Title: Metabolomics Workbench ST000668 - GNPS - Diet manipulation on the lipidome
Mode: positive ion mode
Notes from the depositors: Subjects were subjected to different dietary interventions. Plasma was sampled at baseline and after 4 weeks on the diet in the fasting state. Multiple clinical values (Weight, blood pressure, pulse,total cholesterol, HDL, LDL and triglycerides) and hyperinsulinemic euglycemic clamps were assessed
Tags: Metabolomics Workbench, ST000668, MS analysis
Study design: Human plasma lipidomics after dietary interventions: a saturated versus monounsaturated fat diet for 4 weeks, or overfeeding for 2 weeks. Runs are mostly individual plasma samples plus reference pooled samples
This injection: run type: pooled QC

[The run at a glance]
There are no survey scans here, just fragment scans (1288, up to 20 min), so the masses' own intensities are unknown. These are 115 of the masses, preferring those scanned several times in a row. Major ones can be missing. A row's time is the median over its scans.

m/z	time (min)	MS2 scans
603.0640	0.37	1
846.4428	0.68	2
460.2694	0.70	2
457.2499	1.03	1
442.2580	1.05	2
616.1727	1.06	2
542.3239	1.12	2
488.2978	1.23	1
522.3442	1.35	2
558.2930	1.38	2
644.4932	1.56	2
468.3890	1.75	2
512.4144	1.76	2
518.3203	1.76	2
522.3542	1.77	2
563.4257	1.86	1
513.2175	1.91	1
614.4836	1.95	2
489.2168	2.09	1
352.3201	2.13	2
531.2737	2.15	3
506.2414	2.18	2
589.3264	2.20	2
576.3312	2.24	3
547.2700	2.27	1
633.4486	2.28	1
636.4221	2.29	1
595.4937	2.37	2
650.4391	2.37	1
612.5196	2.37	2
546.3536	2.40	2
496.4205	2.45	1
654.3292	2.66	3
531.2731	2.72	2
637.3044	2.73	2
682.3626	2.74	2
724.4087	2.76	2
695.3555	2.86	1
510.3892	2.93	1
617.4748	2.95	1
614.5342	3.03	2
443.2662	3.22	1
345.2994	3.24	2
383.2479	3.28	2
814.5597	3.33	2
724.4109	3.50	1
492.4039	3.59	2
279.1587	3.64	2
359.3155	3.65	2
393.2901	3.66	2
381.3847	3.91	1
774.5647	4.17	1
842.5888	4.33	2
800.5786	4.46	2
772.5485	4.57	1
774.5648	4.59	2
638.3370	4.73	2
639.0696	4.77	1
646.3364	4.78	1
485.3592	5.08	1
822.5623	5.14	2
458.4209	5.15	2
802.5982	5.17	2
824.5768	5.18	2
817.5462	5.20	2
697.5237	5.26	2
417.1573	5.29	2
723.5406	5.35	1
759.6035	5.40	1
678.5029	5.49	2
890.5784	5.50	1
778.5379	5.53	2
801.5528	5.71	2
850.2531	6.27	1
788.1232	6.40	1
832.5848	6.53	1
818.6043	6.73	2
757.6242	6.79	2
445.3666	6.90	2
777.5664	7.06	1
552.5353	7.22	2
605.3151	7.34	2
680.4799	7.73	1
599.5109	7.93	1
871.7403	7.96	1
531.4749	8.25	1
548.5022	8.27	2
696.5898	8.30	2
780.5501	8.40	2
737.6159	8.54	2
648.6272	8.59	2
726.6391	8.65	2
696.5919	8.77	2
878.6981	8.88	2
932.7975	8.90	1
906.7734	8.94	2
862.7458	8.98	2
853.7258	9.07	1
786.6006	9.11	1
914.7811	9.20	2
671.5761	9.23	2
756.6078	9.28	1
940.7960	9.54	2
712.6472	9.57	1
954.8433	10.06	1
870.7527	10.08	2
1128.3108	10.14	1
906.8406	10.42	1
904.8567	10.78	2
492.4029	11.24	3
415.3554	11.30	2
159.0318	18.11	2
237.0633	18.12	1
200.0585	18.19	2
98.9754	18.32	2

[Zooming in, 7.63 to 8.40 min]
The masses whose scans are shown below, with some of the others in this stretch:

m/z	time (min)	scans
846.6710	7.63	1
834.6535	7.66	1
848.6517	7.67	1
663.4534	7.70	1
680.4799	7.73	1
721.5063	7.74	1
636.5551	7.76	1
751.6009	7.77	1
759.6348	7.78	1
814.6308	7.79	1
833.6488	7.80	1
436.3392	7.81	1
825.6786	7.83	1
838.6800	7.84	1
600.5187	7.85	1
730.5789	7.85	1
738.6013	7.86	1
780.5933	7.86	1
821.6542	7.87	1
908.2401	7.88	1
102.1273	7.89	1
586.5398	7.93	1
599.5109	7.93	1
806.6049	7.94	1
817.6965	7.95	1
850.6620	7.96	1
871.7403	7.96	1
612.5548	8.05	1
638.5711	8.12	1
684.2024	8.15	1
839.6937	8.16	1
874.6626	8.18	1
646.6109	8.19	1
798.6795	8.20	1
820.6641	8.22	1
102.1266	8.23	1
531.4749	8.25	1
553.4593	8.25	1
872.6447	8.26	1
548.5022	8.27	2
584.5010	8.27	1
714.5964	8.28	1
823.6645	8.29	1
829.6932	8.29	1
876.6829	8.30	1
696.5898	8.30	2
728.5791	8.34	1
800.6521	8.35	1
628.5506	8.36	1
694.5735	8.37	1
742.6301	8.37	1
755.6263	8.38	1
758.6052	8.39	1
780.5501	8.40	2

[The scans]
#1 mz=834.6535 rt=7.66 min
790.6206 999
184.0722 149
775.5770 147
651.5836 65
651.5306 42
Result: A weak lead: SM 44:6;O2, C49H89N2O6P, [M+H]+. The selected precursor is its M+1 isotope peak. Estimated probability 0.51.

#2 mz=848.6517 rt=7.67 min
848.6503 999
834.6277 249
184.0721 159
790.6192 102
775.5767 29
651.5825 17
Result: [M+H]+ of PC O-42:6, C50H90NO7P (rule-based lipid annotation).
Annotated peaks: 184.0721: C5H15NO4P+; 790.6192: C48H87O6P+•; 848.6503: C50H91NO7P+ precursor

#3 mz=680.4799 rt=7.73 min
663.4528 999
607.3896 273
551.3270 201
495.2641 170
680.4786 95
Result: [M+NH4]+ of C42H63O4P, probably Tris(2,4-di-tert-butylphenyl)phosphate, CC(C)(C)c1ccc(OP(=O)(Oc2ccc(C(C)(C)C)cc2C(C)(C)C)Oc2ccc(C(C)(C)C)cc2C(C)(C)C)c(C(C)(C)C)c1. Estimated probability 0.73. Likely class: Organic phosphoric acids and derivatives.
Ranked candidates for C42H63O4P [M+NH4]+: Tris(2,4-di-tert-butylphenyl)phosphate, CC(C)(C)c1ccc(OP(=O)(Oc2ccc(C(C)(C)C)cc2C(C)(C)C)Oc2ccc(C(C)(C)C)cc2C(C)(C)C)c(C(C)(C)C)c1: 73%; not listed: 27%
Annotated peaks: 495.2641: C30H40O4P+; 551.3270: C34H48O4P+; 607.3896: C38H56O4P+ loss of C4H11N; 663.4528: C42H64O4P+ loss of NH3; 680.4786: C42H67NO4P+ precursor

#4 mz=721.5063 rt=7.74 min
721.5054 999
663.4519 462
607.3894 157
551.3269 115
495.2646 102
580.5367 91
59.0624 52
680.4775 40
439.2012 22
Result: Tentative composition C44H70N2O4P+. Another ion of the same compound would help confirm this. Estimated probability 0.78.
Annotated peaks: 439.2012: C26H32O4P+; 495.2646: C30H40O4P+; 551.3269: C34H48O4P+; 607.3894: C38H56O4P+; 663.4519: C42H64O4P+ loss of C2H6N2; 680.4775: C42H67NO4P+ loss of C2H3N; 721.5054: C44H70N2O4P+ precursor

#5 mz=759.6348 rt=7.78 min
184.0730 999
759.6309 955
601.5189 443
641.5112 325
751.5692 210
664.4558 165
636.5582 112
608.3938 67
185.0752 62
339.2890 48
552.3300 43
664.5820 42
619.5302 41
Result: sphingomyelin; SM 38:1;O2; C43H87N2O6P; [M+H]+. Only the total of carbons and double bonds is known.
Annotated peaks: 184.0730: C5H15NO4P+; 339.2890: C21H39O3+; 759.6309: C43H88N2O6P+ precursor

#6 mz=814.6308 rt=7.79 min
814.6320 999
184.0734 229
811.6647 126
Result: C46H89NO8P+; most likely C46H88NO8P as [M+H]+. No structure assigned. Estimated probability 0.91. Likely class: Glycerophospholipids.
Annotated peaks: 184.0734: C5H15NO4P+; 814.6320: C46H89NO8P+ precursor

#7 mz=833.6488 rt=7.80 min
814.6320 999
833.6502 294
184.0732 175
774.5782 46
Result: A weak lead: SM 44:6;O2, C49H89N2O6P, [M+H]+. A better scan would help confirm this. Estimated probability 0.67.
Annotated peaks: 184.0732: C5H15NO4P+; 774.5782: C46H81NO6P+ loss of C3H9N; 814.6320: C49H87N2O5P+•; 833.6502: C49H90N2O6P+ precursor

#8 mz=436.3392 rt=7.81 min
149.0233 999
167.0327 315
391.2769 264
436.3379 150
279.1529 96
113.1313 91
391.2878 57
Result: C26H46NO4+; most likely C26H42O4 as [M+NH4]+. No structure assigned. Estimated probability 0.86. Likely class: Benzene and substituted derivatives. A better scan would help confirm this.
Annotated peaks: 113.1313: C8H17+; 149.0233: C8H5O3+; 167.0327: C8H7O4+; 436.3379: C26H46NO4+ precursor

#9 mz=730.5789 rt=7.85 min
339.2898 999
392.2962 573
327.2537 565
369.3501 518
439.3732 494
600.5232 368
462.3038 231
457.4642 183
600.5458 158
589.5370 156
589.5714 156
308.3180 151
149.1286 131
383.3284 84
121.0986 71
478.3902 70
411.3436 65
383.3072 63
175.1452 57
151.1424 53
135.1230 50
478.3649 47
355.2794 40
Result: Tentative composition C41H81NO7P+. A better scan would help confirm this. Estimated probability 0.77.
Annotated peaks: 327.2537: C19H35O4+; 339.2898: C21H39O3+; 369.3501: C27H45+; 383.3284: C27H43O+; 392.2962: C27H38NO+; 411.3436: C25H47O4+; 478.3649: C25H53NO5P+; 478.3902: C29H52NO4+; 600.5458: C36H75NO3P+

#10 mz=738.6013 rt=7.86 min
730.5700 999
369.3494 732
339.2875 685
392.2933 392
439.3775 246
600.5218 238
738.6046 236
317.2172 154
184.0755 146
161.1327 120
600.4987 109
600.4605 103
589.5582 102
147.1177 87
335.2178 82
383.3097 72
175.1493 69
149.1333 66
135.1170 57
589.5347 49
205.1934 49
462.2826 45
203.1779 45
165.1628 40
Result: Tentative composition C47H80NO5+. Estimated probability 0.81.
Annotated peaks: 135.1170: C10H15+; 147.1177: C11H15+; 149.1333: C11H17+; 161.1327: C12H17+; 165.1628: C12H21+; 184.0755: C12H10NO+; 203.1779: C15H23+; 205.1934: C15H25+; 339.2875: C21H39O3+; 369.3494: C27H45+; 392.2933: C27H38NO+; 439.3775: C27H51O4+; 589.5347: C42H69O+; 600.4605: C37H62NO5+; 600.4987: C38H66NO4+; 600.5218: C43H68O+•; 738.6046: C47H80NO5+ precursor

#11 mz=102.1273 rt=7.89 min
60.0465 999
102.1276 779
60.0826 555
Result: Tentative composition C6H16N+. Much of the strong signal is not assigned to this ion.

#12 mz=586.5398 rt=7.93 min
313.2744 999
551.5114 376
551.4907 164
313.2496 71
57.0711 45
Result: Tentative composition C35H72NO5+.
Annotated peaks: 313.2744: C19H37O3+

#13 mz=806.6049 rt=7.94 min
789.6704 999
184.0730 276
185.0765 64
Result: Tentative composition C47H85NO7P+. Much of the strong signal is not assigned to this ion.

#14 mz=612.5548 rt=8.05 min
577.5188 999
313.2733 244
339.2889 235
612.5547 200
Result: C37H74NO5+; most likely C37H70O5 as [M+NH4]+. No structure assigned. Estimated probability 0.92. Likely class: Glycerolipids.
Annotated peaks: 313.2733: C19H37O3+; 339.2889: C21H39O3+; 577.5188: C37H69O4+ loss of H2O + NH3; 612.5547: C37H74NO5+ precursor

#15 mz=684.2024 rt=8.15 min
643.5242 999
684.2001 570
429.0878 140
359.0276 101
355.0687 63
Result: Reads as siloxane background ion. Estimated probability 0.95.

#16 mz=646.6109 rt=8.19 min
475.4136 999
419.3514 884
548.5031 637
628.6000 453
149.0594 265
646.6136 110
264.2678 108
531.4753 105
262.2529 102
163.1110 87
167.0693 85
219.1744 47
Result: Tentative composition C42H80NO3+. Estimated probability 0.88.
Annotated peaks: 149.0594: C9H9O2+; 163.1110: C11H15O+; 167.0693: C9H11O3+; 219.1744: C15H23O+; 262.2529: C18H32N+; 264.2678: C18H34N+; 419.3514: C27H47O3+; 475.4136: C31H55O3+; 531.4753: C35H63O3+; 548.5031: C35H66NO3+ loss of C7H14; 628.6000: C42H78NO2+ loss of H2O; 646.6136: C42H80NO3+ precursor

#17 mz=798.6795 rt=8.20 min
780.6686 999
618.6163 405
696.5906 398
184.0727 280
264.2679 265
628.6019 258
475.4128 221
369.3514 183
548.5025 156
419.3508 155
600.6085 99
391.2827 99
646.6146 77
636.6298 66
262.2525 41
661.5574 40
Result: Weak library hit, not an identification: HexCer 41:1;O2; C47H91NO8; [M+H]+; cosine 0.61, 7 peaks. Formula: undetermined. Precursor loses H2O to 780.6686, C6H12O6 to 618.6163.

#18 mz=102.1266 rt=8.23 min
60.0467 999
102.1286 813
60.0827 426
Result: Tentative composition C6H16N+. Much of the strong signal is not assigned to this ion.

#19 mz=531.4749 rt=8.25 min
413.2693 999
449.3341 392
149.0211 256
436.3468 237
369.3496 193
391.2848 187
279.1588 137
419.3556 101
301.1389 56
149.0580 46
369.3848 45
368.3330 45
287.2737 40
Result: Tentative composition C35H63O3+. A better scan would help confirm this. Much of the strong signal is not assigned to this ion.

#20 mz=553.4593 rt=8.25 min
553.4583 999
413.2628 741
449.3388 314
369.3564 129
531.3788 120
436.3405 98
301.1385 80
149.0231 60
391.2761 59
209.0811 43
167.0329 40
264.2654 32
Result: Tentative composition C35H62NaO3+. Another ion of the same compound would help confirm this. Much of the strong signal is not assigned to this ion.

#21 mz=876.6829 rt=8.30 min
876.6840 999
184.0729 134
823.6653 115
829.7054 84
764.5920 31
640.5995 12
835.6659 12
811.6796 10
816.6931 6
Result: Level 3: PC O-44:6 | C52H94NO7P | [M+H]+.
Annotated peaks: 184.0729: C5H15NO4P+; 764.5920: C45H83NO6P+; 876.6840: C52H95NO7P+ precursor

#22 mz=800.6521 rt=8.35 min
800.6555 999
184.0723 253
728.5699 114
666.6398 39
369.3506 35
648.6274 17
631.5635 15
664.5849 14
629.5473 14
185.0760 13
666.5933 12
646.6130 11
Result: Level 3: PC O-38:2 | C46H90NO7P | [M+H]+. Only the total of carbons and double bonds is known.
Annotated peaks: 184.0723: C5H15NO4P+; 369.3506: C27H45+; 631.5635: C41H75O4+; 646.6130: C42H80NO3+; 648.6274: C42H82NO3+; 666.5933: C41H81NO3P+; 666.6398: C42H84NO4+; 800.6555: C46H91NO7P+ precursor

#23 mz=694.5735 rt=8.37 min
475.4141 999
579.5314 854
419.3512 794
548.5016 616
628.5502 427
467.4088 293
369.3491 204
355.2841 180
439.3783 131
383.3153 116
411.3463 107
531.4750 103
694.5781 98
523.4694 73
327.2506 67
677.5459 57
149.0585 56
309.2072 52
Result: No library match. Candidate ion formulas, none certain: C40H76N3O6+, score 0.11.

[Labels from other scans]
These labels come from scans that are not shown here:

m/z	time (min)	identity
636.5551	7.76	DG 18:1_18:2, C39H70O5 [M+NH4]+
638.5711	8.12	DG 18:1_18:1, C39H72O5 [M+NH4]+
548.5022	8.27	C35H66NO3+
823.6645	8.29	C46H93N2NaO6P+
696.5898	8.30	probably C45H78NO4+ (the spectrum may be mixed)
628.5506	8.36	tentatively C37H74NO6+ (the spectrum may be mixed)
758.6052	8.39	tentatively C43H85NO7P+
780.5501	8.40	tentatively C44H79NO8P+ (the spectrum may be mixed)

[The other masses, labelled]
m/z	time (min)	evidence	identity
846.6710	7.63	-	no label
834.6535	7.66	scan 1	perhaps an isotope peak of C49H90N2O6P+
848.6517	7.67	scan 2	PC O-42:6, C50H90NO7P [M+H]+
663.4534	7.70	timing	probably [M+H]+ of the molecule that gives 680.4799 (likely Tris(2,4-di-tert-butylphenyl)phosphate), usually a lab contaminant
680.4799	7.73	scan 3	likely Tris(2,4-di-tert-butylphenyl)phosphate, C42H63O4P [M+NH4]+, usually a lab contaminant
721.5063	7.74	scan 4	tentatively C44H70N2O4P+
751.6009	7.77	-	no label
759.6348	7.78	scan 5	SM 38:1;O2, C43H87N2O6P [M+H]+
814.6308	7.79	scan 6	probably C46H88NO8P [M+H]+
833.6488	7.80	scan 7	tentatively SM 44:6;O2, C49H89N2O6P [M+H]+
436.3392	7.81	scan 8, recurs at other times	probably C26H42O4 [M+NH4]+ (perhaps background, or a peak's tail)
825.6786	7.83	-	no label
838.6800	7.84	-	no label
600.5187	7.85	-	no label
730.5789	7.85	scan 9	tentatively C41H81NO7P+
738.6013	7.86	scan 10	tentatively C47H80NO5+
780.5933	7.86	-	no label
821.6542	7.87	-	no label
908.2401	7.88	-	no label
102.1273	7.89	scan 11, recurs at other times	tentatively C6H16N+ (the spectrum may be mixed) (perhaps background, or a peak's tail)
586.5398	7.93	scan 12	tentatively C35H72NO5+
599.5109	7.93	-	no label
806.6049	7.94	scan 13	tentatively C47H85NO7P+ (the spectrum may be mixed)
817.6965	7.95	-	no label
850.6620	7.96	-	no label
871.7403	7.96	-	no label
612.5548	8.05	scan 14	probably C37H70O5 [M+NH4]+
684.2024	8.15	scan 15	probably a siloxane background ion
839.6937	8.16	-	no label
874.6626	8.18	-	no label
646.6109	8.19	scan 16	tentatively C42H80NO3+
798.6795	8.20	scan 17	no label
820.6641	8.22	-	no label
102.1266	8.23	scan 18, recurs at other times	tentatively C6H16N+ (the spectrum may be mixed) (perhaps background, or a peak's tail)
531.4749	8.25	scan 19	tentatively C35H63O3+ (the spectrum may be mixed)
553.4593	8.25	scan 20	tentatively C35H62NaO3+ (the spectrum may be mixed)
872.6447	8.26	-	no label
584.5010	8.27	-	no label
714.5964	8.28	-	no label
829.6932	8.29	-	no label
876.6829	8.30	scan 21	PC O-44:6, C52H94NO7P [M+H]+
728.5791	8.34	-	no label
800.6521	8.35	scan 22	PC O-38:2, C46H90NO7P [M+H]+
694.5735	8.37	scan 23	no label
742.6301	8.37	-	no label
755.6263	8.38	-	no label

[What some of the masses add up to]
- At 7.73 min, 2 masses probably come from one molecule, likely Tris(2,4-di-tert-butylphenyl)phosphate (C42H63O4P), usually a lab contaminant: 680.4799 [M+NH4]+ and 663.4534 [M+H]+.